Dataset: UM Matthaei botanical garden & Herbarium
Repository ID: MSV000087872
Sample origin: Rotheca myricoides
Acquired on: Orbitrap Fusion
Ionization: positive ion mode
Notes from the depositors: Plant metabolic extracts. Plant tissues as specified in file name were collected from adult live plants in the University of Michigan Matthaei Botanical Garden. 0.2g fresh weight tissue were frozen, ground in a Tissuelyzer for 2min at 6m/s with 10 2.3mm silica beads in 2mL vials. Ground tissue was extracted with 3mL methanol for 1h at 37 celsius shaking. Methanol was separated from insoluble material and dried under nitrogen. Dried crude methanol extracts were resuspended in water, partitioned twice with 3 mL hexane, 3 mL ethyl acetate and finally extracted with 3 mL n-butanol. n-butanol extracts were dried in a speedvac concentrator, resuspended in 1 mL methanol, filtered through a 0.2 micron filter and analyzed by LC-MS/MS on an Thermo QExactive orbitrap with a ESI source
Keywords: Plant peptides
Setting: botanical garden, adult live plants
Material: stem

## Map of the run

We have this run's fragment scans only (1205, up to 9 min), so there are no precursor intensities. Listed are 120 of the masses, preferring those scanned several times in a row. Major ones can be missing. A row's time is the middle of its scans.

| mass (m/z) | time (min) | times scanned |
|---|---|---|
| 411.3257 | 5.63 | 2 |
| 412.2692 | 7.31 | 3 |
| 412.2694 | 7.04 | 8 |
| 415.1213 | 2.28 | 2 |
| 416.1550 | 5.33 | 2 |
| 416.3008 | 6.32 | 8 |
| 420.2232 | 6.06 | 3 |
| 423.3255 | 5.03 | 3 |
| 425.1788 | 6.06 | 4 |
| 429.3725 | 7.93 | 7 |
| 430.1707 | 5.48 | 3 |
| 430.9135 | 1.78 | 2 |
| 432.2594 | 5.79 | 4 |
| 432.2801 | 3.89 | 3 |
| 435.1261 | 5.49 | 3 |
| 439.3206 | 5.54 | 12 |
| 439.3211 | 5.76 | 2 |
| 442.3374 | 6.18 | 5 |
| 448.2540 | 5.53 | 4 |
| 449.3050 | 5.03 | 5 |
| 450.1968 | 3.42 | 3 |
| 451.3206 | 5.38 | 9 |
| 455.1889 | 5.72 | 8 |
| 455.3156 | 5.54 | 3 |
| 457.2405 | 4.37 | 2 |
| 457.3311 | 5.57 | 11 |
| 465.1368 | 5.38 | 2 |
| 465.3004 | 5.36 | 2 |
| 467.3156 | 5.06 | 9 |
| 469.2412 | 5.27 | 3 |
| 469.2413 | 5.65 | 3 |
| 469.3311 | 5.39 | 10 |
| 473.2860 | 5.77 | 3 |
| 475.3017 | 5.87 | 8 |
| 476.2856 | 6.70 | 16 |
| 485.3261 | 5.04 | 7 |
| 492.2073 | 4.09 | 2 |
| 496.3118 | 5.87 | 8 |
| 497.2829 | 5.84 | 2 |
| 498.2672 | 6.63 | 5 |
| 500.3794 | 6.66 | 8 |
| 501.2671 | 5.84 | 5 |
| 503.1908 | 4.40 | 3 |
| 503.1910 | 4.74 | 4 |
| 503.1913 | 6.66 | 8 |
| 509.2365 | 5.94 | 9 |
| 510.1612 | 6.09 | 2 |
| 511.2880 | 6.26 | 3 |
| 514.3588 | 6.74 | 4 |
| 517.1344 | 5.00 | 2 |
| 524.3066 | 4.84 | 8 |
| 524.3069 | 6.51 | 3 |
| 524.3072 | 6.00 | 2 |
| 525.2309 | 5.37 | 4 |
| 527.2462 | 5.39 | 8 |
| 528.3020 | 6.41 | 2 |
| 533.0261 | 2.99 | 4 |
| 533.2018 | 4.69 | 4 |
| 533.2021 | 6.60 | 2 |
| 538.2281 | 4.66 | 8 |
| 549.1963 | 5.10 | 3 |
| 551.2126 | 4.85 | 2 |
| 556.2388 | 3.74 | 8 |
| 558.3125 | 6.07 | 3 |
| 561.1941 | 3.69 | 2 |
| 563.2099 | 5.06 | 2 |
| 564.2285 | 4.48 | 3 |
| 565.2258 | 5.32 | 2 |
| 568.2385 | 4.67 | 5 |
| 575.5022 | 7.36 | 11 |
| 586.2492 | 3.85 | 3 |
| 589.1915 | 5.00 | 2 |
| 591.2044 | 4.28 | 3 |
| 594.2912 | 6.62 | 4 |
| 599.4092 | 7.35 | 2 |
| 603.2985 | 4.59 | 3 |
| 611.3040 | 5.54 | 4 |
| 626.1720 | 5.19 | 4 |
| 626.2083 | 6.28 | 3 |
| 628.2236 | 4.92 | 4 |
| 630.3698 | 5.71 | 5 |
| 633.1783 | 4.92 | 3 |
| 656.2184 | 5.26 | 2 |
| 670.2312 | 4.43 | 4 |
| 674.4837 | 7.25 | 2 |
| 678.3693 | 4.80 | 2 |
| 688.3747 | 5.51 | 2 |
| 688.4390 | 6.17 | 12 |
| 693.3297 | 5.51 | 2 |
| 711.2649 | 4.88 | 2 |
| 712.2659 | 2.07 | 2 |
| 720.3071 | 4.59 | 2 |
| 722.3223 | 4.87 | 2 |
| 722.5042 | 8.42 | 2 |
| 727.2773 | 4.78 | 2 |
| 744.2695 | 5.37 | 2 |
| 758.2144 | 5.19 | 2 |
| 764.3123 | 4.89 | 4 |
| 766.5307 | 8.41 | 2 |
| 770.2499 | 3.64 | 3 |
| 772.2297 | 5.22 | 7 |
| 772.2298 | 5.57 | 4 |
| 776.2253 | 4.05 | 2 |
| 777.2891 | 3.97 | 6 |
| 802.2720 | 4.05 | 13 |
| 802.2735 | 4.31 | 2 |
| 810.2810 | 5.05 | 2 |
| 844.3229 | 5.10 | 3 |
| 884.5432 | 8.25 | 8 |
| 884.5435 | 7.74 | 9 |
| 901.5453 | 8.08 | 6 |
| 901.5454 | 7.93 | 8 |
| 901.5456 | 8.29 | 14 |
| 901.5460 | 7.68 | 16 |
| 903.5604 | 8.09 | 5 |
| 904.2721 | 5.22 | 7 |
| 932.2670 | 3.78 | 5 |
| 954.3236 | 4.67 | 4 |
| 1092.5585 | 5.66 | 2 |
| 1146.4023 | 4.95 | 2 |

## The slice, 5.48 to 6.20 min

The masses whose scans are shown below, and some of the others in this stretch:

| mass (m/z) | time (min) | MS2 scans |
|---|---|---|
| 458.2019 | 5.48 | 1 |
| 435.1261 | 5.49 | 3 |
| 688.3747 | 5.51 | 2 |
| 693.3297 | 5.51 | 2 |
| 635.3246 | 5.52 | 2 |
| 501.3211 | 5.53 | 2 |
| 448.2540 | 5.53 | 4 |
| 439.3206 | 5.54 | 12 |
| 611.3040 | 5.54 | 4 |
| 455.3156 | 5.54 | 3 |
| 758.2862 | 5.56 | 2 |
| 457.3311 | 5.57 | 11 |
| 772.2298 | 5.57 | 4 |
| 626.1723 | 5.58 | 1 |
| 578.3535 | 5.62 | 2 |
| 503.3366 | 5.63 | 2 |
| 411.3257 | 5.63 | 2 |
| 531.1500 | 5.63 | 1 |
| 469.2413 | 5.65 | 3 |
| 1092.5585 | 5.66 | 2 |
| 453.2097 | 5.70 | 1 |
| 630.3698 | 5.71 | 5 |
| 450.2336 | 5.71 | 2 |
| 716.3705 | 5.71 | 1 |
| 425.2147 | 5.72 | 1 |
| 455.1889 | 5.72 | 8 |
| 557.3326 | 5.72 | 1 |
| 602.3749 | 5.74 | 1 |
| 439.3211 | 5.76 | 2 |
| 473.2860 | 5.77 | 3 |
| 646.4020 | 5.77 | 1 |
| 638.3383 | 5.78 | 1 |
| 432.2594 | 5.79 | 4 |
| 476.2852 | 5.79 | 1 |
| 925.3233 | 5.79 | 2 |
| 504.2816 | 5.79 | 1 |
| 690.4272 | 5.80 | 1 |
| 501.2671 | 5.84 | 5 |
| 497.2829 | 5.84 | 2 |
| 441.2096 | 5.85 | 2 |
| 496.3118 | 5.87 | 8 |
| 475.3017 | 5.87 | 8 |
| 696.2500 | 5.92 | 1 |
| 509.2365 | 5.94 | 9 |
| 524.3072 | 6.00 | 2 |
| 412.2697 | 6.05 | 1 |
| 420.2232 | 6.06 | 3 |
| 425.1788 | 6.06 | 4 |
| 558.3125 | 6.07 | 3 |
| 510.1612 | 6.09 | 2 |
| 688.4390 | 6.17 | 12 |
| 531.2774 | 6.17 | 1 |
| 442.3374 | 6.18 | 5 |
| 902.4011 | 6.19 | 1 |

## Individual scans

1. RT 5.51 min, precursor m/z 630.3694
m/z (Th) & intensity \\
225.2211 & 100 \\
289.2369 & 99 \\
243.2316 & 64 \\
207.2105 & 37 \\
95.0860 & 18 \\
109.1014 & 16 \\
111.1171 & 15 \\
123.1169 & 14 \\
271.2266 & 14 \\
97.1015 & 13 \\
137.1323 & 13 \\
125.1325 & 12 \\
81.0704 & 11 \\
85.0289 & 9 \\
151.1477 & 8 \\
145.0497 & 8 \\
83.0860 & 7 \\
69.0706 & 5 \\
Formula candidates: C28H56NO14+, score 0.75. If right, neutral C28H52O14, [M+NH4]+. If C28H56NO14+: assigned product ions: 289.2369 C16H33O4+, 271.2266 C16H31O3+, 243.2316 C15H31O2+, 225.2211 C15H29O+, 207.2105 C15H27+, 151.1477 C11H19+, 145.0497 C6H9O4+, 137.1323 C10H17+, 125.1325 C9H17+, 123.1169 C9H15+, 111.1171 C8H15+, 109.1014 C8H13+, 97.1015 C7H13+, 95.0860 C7H11+, 85.0289 C4H5O2+, 83.0860 C6H11+, 81.0704 C6H9+, 69.0706 C5H9+.

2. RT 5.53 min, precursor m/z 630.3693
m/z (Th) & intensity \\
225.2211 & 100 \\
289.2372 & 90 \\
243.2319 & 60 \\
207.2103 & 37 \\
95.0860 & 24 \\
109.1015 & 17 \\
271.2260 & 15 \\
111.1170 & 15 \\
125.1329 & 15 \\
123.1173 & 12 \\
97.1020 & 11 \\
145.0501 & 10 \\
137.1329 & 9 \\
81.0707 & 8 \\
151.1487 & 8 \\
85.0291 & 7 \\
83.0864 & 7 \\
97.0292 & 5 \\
Fragments with one fitting formula: 137.1329 C10H17+, 125.1329 C9H17+, 123.1173 C9H15+, 111.1170 C8H15+, 109.1015 C8H13+, 95.0860 C7H11+.

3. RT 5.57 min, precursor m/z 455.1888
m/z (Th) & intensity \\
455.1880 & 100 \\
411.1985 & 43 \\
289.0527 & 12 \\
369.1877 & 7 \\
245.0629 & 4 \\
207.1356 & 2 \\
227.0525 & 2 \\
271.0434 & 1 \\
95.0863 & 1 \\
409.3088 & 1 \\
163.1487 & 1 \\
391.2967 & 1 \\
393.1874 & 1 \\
C20H32NaO10+; most likely C20H32O10 as [M+Na]+. No structure assigned.
Fragment ions: 207.1356 C11H20NaO2+; 227.0525 C8H12NaO6+; 245.0629 C8H14NaO7+; 289.0527 C9H14NaO9+; 369.1877 C17H30NaO7+ (loss of C3H2O3); 411.1985 C19H32NaO8+ (loss of CO2); 455.1880 C20H32NaO10+ (precursor)

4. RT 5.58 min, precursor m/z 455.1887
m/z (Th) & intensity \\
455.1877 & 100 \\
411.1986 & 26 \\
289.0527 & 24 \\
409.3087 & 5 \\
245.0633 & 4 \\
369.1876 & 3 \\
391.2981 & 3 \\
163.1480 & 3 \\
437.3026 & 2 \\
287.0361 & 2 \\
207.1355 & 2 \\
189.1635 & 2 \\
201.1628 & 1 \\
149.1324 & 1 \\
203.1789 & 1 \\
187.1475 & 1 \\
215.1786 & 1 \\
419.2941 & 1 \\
C20H32NaO10+; most likely C20H32O10 as [M+Na]+. No structure assigned.
Fragment ions: 149.1324 C11H17+; 163.1480 C12H19+; 187.1475 C14H19+; 189.1635 C14H21+; 203.1789 C15H23+; 207.1355 C11H20NaO2+; 215.1786 C16H23+; 245.0633 C8H14NaO7+; 289.0527 C9H14NaO9+; 369.1876 C17H30NaO7+ (loss of C3H2O3); 411.1986 C19H32NaO8+ (loss of CO2); 455.1877 C20H32NaO10+ (precursor)

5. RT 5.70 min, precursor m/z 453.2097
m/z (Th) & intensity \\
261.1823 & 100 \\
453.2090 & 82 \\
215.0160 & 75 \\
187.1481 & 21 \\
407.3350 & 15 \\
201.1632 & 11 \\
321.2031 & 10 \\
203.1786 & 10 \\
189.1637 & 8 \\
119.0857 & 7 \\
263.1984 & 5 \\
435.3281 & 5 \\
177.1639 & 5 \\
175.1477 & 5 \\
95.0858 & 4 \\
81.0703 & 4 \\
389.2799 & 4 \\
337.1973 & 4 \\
Best ion formula, uncertain: C21H34NaO9+.
Fragment ions: 81.0703 C6H9+; 95.0858 C7H11+; 119.0857 C9H11+; 175.1477 C13H19+; 177.1639 C13H21+; 187.1481 C14H19+; 189.1637 C14H21+; 201.1632 C15H21+; 203.1786 C15H23+; 215.0160 C6H8NaO7+; 261.1823 C15H26NaO2+; 263.1984 C15H28NaO2+; 321.2031 C17H30NaO4+; 453.2090 C21H34NaO9+ (precursor)

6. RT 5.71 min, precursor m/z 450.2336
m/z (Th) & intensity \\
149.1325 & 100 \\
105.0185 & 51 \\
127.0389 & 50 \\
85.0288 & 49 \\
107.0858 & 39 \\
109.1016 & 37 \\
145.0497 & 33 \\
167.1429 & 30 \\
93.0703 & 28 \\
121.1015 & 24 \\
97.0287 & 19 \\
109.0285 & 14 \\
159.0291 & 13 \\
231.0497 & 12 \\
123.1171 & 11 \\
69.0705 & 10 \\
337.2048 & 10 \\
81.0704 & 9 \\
Appears at about the same time as scan 3, and the two masses fit one molecule, C20H32O10, as [M+Na]+ there and [M+NH4]+ here. So this ion is probably C20H36NO10+.
Fragment ions: 69.0705 C5H9+; 81.0704 C6H9+; 85.0288 C4H5O2+; 93.0703 C7H9+; 97.0287 C5H5O2+; 105.0185 C3H5O4+; 107.0858 C8H11+; 109.0285 C6H5O2+; 109.1016 C8H13+; 121.1015 C9H13+; 123.1171 C9H15+; 127.0389 C6H7O3+; 145.0497 C6H9O4+; 149.1325 C11H17+; 159.0291 C6H7O5+; 167.1429 C11H19O+; 231.0497 C9H11O7+

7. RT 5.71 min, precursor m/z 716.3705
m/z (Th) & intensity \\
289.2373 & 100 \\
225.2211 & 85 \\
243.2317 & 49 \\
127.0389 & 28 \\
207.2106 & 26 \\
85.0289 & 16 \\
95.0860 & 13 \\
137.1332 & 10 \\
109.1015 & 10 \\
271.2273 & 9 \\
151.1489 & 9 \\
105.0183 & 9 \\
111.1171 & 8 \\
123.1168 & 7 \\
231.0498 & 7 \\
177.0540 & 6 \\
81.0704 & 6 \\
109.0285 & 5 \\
Formula candidates: C31H58NO17+, score 0.52. If right, neutral C31H54O17, [M+NH4]+. If C31H58NO17+: fragments: 289.2373 C16H33O4+, 271.2273 C16H31O3+, 243.2317 C15H31O2+, 231.0498 C9H11O7+, 225.2211 C15H29O+, 207.2106 C15H27+, 177.0540 C10H9O3+, 151.1489 C11H19+, 137.1332 C10H17+, 127.0389 C6H7O3+, 123.1168 C9H15+, 111.1171 C8H15+, 109.1015 C8H13+, 109.0285 C6H5O2+, 105.0183 C3H5O4+, 95.0860 C7H11+, 85.0289 C4H5O2+, 81.0704 C6H9+.

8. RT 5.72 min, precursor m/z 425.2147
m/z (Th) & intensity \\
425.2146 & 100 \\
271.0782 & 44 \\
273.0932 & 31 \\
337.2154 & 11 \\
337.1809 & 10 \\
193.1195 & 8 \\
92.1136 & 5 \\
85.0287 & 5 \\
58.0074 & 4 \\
Best ion formula, uncertain: C20H34NaO8+.
Fragment ions: 85.0287 C4H5O2+; 193.1195 C10H18NaO2+; 271.0782 C10H16NaO7+; 425.2146 C20H34NaO8+ (precursor)

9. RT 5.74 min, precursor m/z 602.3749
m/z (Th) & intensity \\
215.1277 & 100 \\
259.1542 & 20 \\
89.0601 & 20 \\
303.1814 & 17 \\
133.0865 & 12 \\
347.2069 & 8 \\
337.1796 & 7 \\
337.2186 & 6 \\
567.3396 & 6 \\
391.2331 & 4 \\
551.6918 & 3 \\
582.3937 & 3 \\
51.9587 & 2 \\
C27H56NO13+; most likely C27H52O13 as [M+NH4]+. No structure assigned.
Fragment ions: 89.0601 C4H9O2+; 133.0865 C6H13O3+; 215.1277 C11H19O4+; 259.1542 C13H23O5+
Possible structures for C27H52O13 [M+NH4]+ (probability): O=C(O)CCCCCCCC(=O)OCCOCCOCCOCCOCCOCCOCCOCCOCCO (in silico): 15%; O=C(CCCCCCCC(=O)OCCOCCOCCOCCOCCO)OCCOCCOCCOCCO (in silico): 7%; something else: 78%

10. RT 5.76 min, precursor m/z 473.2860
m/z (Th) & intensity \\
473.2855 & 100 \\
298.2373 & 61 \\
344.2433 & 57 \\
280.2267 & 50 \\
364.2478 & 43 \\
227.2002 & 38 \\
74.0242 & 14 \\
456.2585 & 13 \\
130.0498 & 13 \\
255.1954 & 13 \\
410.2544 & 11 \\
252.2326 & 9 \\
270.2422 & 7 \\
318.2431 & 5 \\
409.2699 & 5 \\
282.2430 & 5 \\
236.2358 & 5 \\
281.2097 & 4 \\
Best ion formula, uncertain: C23H41N2O8+.
Fragment ions: 74.0242 C2H4NO2+; 130.0498 C5H8NO3+; 227.2002 C14H27O2+; 252.2326 C16H30NO+; 255.1954 C15H27O3+; 270.2422 C16H32NO2+; 280.2267 C17H30NO2+; 282.2430 C17H32NO2+; 298.2373 C17H32NO3+; 318.2431 C20H32NO2+; 344.2433 C18H34NO5+; 364.2478 C21H34NO4+; 409.2699 C22H37N2O5+ (loss of CH2O2 + H2O); 410.2544 C22H36NO6+ (loss of CH5NO2); 456.2585 C23H38NO8+ (loss of NH3); 473.2855 C23H41N2O8+ (precursor)

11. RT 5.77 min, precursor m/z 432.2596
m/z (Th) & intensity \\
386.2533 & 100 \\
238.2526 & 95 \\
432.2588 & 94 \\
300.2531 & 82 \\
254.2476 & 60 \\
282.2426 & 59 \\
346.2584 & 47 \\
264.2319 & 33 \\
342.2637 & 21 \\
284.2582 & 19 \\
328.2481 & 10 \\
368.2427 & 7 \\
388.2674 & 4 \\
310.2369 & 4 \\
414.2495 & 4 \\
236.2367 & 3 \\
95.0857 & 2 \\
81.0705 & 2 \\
C21H38NO8+; most likely C21H37NO8 as [M+H]+. No structure assigned. Class: Carboxylic acids and derivatives.
Fragment ions: 238.2526 C16H32N+; 254.2476 C16H32NO+; 264.2319 C17H30NO+; 282.2426 C17H32NO2+; 284.2582 C17H34NO2+; 300.2531 C17H34NO3+; 310.2369 C18H32NO3+; 328.2481 C18H34NO4+; 342.2637 C19H36NO4+ (loss of C2H2O4); 346.2584 C18H36NO5+ (loss of C3H2O3); 368.2427 C20H34NO5+ (loss of CH2O2 + H2O); 386.2533 C20H36NO6+ (loss of CH2O2); 432.2588 C21H38NO8+ (precursor)

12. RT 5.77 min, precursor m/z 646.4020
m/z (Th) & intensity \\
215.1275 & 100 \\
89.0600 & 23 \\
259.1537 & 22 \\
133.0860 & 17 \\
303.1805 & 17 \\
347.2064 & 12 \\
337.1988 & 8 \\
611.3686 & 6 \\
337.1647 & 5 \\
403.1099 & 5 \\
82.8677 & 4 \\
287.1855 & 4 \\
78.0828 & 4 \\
C29H60NO14+; most likely C29H56O14 as [M+NH4]+. No structure assigned.
Fragment ions: 89.0600 C4H9O2+; 133.0860 C6H13O3+; 215.1275 C11H19O4+; 259.1537 C13H23O5+; 287.1855 C15H27O5+; 303.1805 C15H27O6+; 337.1647 C18H25O6+; 347.2064 C17H31O7+
Possible structures for C29H56O14 [M+NH4]+ (probability): O=C(O)CCCCCCCC(=O)OCCOCCOCCOCCOCCOCCOCCOCCOCCOCCO (in silico): 16%; something else: 84%

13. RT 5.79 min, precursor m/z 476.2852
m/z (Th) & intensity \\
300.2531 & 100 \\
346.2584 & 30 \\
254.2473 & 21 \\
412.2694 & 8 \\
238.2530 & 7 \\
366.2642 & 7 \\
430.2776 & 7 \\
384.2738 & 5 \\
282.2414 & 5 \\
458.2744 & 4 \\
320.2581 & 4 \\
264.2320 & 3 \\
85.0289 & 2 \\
Ion formula C23H42NO9+; adduct and structure open. Class: Carboxylic acids and derivatives.
Fragment ions: 238.2530 C16H32N+; 254.2473 C16H32NO+; 300.2531 C17H34NO3+; 346.2584 C18H36NO5+; 366.2642 C21H36NO4+; 384.2738 C21H38NO5+ (loss of C2H4O4); 412.2694 C22H38NO6+ (loss of CH2O2 + H2O); 458.2744 C23H40NO8+ (loss of H2O)

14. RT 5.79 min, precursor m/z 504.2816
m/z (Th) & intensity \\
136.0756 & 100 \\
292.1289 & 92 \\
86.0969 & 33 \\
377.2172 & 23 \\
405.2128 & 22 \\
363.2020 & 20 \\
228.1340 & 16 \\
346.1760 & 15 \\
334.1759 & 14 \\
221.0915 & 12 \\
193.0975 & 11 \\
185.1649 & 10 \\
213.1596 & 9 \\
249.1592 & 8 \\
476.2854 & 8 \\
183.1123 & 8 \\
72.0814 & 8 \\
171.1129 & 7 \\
C25H38N5O6+; most likely C25H37N5O6 as [M+H]+. No structure assigned. Class: Carboxylic acids and derivatives.
Fragment ions: 72.0814 C4H10N+; 86.0969 C5H12N+; 136.0756 C8H10NO+; 171.1129 C8H15N2O2+; 183.1123 C9H15N2O2+; 185.1649 C10H21N2O+; 193.0975 C10H13N2O2+; 213.1596 C11H21N2O2+; 221.0915 C11H13N2O3+; 228.1340 C10H18N3O3+; 249.1592 C14H21N2O2+; 292.1289 C14H18N3O4+; 334.1759 C17H24N3O4+; 346.1760 C18H24N3O4+; 363.2020 C18H27N4O4+; 405.2128 C20H29N4O5+ (loss of C5H9NO)

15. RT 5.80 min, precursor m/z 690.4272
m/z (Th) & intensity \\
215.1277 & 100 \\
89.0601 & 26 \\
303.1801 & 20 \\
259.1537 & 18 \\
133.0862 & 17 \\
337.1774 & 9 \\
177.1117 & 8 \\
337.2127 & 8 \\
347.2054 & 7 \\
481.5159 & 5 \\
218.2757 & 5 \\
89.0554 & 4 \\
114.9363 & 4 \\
C31H64NO15+; most likely C31H60O15 as [M+NH4]+. No structure assigned.
Fragment ions: 89.0601 C4H9O2+; 133.0862 C6H13O3+; 177.1117 C8H17O4+; 215.1277 C11H19O4+; 259.1537 C13H23O5+; 303.1801 C15H27O6+
Possible structures for C31H60O15 [M+NH4]+ (probability): O=C(O)CCCCCCCC(=O)OCCOCCOCCOCCOCCOCCOCCOCCOCCOCCOCCO (in silico): 20%; something else: 80%

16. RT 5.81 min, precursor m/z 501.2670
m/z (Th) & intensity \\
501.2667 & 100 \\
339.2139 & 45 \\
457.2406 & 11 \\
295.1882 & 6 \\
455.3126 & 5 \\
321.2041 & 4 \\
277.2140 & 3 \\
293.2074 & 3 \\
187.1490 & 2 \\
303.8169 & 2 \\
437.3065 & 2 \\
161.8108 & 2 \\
C23H42NaO10+; most likely C23H42O10 as [M+Na]+. No structure assigned.
Fragment ions: 187.1490 C14H19+; 277.2140 C16H30NaO2+; 295.1882 C15H28NaO4+; 321.2041 C17H30NaO4+; 339.2139 C17H32NaO5+; 457.2406 C21H38NaO9+ (loss of C2H4O); 501.2667 C23H42NaO10+ (precursor)

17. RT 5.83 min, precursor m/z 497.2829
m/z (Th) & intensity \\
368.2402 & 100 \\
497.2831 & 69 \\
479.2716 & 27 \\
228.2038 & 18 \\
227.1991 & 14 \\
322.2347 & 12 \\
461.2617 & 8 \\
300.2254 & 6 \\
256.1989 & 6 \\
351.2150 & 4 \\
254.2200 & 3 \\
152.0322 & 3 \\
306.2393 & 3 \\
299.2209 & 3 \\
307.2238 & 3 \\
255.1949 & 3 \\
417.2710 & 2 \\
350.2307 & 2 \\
Best ion formula, uncertain: C23H42N2NaO8+.
Fragment ions: 322.2347 C17H33NNaO3+; 368.2402 C18H35NNaO5+; 479.2716 C23H40N2NaO7+ (loss of H2O); 497.2831 C23H42N2NaO8+ (precursor)

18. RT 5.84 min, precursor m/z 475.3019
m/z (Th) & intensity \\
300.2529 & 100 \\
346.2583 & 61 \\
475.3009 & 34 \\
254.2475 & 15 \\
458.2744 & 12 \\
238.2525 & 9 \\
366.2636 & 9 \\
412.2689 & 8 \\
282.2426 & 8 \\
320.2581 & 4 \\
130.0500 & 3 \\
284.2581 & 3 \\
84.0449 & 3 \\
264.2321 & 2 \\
Best ion formula, uncertain: C23H43N2O8+.
Fragment ions: 238.2525 C16H32N+; 254.2475 C16H32NO+; 282.2426 C17H32NO2+; 300.2529 C17H34NO3+; 346.2583 C18H36NO5+; 366.2636 C21H36NO4+; 412.2689 C22H38NO6+ (loss of CH5NO2); 458.2744 C23H40NO8+ (loss of NH3); 475.3009 C23H43N2O8+ (precursor)

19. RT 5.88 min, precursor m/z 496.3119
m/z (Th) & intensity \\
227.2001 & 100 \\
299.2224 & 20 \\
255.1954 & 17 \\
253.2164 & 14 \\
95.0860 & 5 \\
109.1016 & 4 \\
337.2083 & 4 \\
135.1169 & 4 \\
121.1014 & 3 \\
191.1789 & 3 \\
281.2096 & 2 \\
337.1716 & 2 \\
Comes out with scan 16, and the two masses fit one molecule, C23H42O10, as [M+Na]+ there and [M+NH4]+ here. So this ion is probably C23H46NO10+.
Fragment ions: 95.0860 C7H11+; 227.2001 C14H27O2+; 253.2164 C16H29O2+; 255.1954 C15H27O3+; 299.2224 C17H31O4+

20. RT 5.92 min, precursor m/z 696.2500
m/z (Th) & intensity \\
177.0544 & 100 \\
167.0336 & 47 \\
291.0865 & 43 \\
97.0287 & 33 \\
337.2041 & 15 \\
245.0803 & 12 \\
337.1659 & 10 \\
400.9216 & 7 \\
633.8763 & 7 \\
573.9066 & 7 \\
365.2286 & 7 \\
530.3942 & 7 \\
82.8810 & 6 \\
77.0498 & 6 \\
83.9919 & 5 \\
Best ion formula, uncertain: C32H42NO16+. This scan alone may not settle the call.
Fragment ions: 97.0287 C5H5O2+; 167.0336 C8H7O4+; 177.0544 C10H9O3+; 245.0803 C14H13O4+; 291.0865 C15H15O6+; 337.2041 C22H27NO2+•

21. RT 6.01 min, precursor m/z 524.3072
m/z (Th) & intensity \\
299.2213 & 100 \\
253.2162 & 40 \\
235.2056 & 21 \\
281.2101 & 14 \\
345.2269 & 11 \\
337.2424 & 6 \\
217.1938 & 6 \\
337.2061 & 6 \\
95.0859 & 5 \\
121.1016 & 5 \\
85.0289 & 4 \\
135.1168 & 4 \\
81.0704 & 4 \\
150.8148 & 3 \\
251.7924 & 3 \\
Fragments with one fitting formula: 121.1016 C9H13+, 95.0859 C7H11+.

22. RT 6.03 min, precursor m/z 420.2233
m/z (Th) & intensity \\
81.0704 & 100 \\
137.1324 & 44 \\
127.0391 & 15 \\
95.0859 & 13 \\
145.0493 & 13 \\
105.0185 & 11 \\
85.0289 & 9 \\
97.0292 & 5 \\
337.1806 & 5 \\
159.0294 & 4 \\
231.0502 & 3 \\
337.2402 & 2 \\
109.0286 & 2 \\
C19H34NO9+; most likely C19H30O9 as [M+NH4]+. No structure assigned.
Fragment ions: 81.0704 C6H9+; 85.0289 C4H5O2+; 95.0859 C7H11+; 97.0292 C5H5O2+; 105.0185 C3H5O4+; 127.0391 C6H7O3+; 137.1324 C10H17+; 145.0493 C6H9O4+
Possible structures for C19H30O9 [M+NH4]+ (probability): C=CC(C)(CCC=C(C)C)OC1OC(COC(=O)CC(=O)O)C(O)C(O)C1O: 44%; CC(C)=CCCC(C)=CCOC1OC(COC(=O)CC(=O)O)C(O)C(O)C1O: 33%; something else: 23%

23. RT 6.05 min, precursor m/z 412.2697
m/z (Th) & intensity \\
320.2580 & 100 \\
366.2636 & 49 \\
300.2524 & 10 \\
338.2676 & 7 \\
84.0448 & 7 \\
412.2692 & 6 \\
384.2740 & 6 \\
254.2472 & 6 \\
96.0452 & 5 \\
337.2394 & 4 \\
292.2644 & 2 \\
Ion formula C22H38NO6+; adduct and structure open.
Fragment ions: 84.0448 C4H6NO+; 96.0452 C5H6NO+; 254.2472 C16H32NO+; 300.2524 C17H34NO3+; 320.2580 C20H34NO2+ (loss of C2H4O4); 366.2636 C21H36NO4+ (loss of CH2O2); 384.2740 C21H38NO5+ (loss of CO); 412.2692 C22H38NO6+ (precursor)

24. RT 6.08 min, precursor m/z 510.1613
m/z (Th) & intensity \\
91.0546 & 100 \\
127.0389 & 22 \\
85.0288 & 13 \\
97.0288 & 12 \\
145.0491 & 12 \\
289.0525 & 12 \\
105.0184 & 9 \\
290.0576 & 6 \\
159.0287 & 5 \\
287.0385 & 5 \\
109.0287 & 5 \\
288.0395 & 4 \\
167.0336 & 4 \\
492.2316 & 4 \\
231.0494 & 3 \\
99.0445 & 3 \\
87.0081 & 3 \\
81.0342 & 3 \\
C23H28NO12+; most likely C23H24O12 as [M+NH4]+. No structure assigned.
Fragment ions: 85.0288 C4H5O2+; 91.0546 C7H7+; 97.0288 C5H5O2+; 105.0184 C3H5O4+; 109.0287 C6H5O2+; 127.0389 C6H7O3+; 145.0491 C6H9O4+; 159.0287 C6H7O5+; 167.0336 C8H7O4+

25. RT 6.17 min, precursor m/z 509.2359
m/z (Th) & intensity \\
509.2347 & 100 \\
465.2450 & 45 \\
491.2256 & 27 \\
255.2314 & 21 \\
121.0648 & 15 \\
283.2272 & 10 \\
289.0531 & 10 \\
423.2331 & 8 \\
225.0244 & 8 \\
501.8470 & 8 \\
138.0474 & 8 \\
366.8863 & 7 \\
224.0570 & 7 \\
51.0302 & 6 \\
C24H38NaO10+; most likely C24H38O10 as [M+Na]+. No structure assigned. This scan alone may not settle the call.
Fragment ions: 121.0648 C8H9O+; 138.0474 C11H6+•; 225.0244 C6H9O9+; 255.2314 C16H31O2+; 283.2272 C17H31O3+; 289.0531 C9H14NaO9+; 465.2450 C23H38NaO8+ (loss of CO2); 491.2256 C24H36NaO9+ (loss of H2O); 509.2347 C24H38NaO10+ (precursor)

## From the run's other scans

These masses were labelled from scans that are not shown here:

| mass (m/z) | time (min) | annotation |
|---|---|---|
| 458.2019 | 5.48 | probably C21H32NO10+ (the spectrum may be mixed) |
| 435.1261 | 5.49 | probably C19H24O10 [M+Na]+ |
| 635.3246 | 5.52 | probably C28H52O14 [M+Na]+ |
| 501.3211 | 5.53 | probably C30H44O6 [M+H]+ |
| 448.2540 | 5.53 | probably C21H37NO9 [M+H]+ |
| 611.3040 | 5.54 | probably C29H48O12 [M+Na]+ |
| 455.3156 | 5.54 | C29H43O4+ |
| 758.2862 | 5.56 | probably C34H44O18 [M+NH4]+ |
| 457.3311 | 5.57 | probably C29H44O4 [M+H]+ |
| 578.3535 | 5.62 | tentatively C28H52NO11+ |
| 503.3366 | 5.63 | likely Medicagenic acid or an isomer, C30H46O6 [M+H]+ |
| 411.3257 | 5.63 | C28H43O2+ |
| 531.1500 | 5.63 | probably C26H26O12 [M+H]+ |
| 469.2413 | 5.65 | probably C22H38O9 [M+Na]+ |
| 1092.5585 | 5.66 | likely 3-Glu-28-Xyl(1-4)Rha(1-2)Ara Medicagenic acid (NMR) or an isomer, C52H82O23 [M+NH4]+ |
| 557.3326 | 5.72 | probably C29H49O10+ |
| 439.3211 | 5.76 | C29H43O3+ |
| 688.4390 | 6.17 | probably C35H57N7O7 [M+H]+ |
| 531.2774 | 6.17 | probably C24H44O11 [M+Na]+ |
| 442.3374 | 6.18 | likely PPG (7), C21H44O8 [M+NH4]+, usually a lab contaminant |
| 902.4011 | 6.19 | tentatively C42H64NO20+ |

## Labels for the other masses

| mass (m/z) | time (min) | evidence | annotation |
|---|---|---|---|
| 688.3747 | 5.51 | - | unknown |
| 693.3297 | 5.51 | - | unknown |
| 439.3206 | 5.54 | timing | probably [M+H-H2O]+ of the molecule that gives 457.3311 (C29H44O4) |
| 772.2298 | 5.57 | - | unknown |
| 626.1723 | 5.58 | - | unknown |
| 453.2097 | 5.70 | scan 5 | tentatively C21H34NaO9+ |
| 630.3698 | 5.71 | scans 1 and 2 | unknown |
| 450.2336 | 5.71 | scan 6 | probably C20H32O10 [M+NH4]+ |
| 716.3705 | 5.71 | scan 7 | unknown |
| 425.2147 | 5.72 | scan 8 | tentatively C20H34NaO8+ |
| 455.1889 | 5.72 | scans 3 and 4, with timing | probably [M+Na]+ of the molecule that gives 450.2336 (C20H32O10) |
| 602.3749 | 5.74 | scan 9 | probably C27H52O13 [M+NH4]+ |
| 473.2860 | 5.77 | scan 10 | tentatively C23H41N2O8+ |
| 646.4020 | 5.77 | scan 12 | probably C29H56O14 [M+NH4]+ |
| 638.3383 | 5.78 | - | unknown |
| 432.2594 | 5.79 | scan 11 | probably C21H37NO8 [M+H]+ |
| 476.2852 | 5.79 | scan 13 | C23H42NO9+ |
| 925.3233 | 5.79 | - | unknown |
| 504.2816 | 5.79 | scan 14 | probably C25H37N5O6 [M+H]+ |
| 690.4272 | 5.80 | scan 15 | probably C31H60O15 [M+NH4]+ |
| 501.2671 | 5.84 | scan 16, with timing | probably [M+Na]+ of the molecule that gives 496.3118 (C23H42O10) |
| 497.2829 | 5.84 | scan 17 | tentatively C23H42N2NaO8+ |
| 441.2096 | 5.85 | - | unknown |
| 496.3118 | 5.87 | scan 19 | probably C23H42O10 [M+NH4]+ |
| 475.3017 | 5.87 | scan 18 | tentatively C23H43N2O8+ |
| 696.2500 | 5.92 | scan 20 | tentatively C32H42NO16+ |
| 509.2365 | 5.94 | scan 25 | probably C24H38O10 [M+Na]+ |
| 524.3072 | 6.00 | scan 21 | unknown |
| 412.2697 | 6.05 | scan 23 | C22H38NO6+ |
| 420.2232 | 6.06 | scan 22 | probably C19H30O9 [M+NH4]+ |
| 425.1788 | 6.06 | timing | probably [M+Na]+ of the molecule that gives 420.2232 (C19H30O9) |
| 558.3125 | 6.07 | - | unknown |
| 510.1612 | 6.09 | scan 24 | probably C23H24O12 [M+NH4]+ |

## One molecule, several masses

- At 5.57 min, 2 masses probably come from one molecule, C29H44O4: 457.3311 [M+H]+ and 439.3206 [M+H-H2O]+.
- At 5.71 min, 2 masses probably come from one molecule, C20H32O10: 450.2336 [M+NH4]+ and 455.1889 [M+Na]+.
- At 5.87 min, 2 masses probably come from one molecule, C23H42O10: 496.3118 [M+NH4]+ and 501.2671 [M+Na]+.
- At 6.06 min, 2 masses probably come from one molecule, C19H30O9: 420.2232 [M+NH4]+ and 425.1788 [M+Na]+.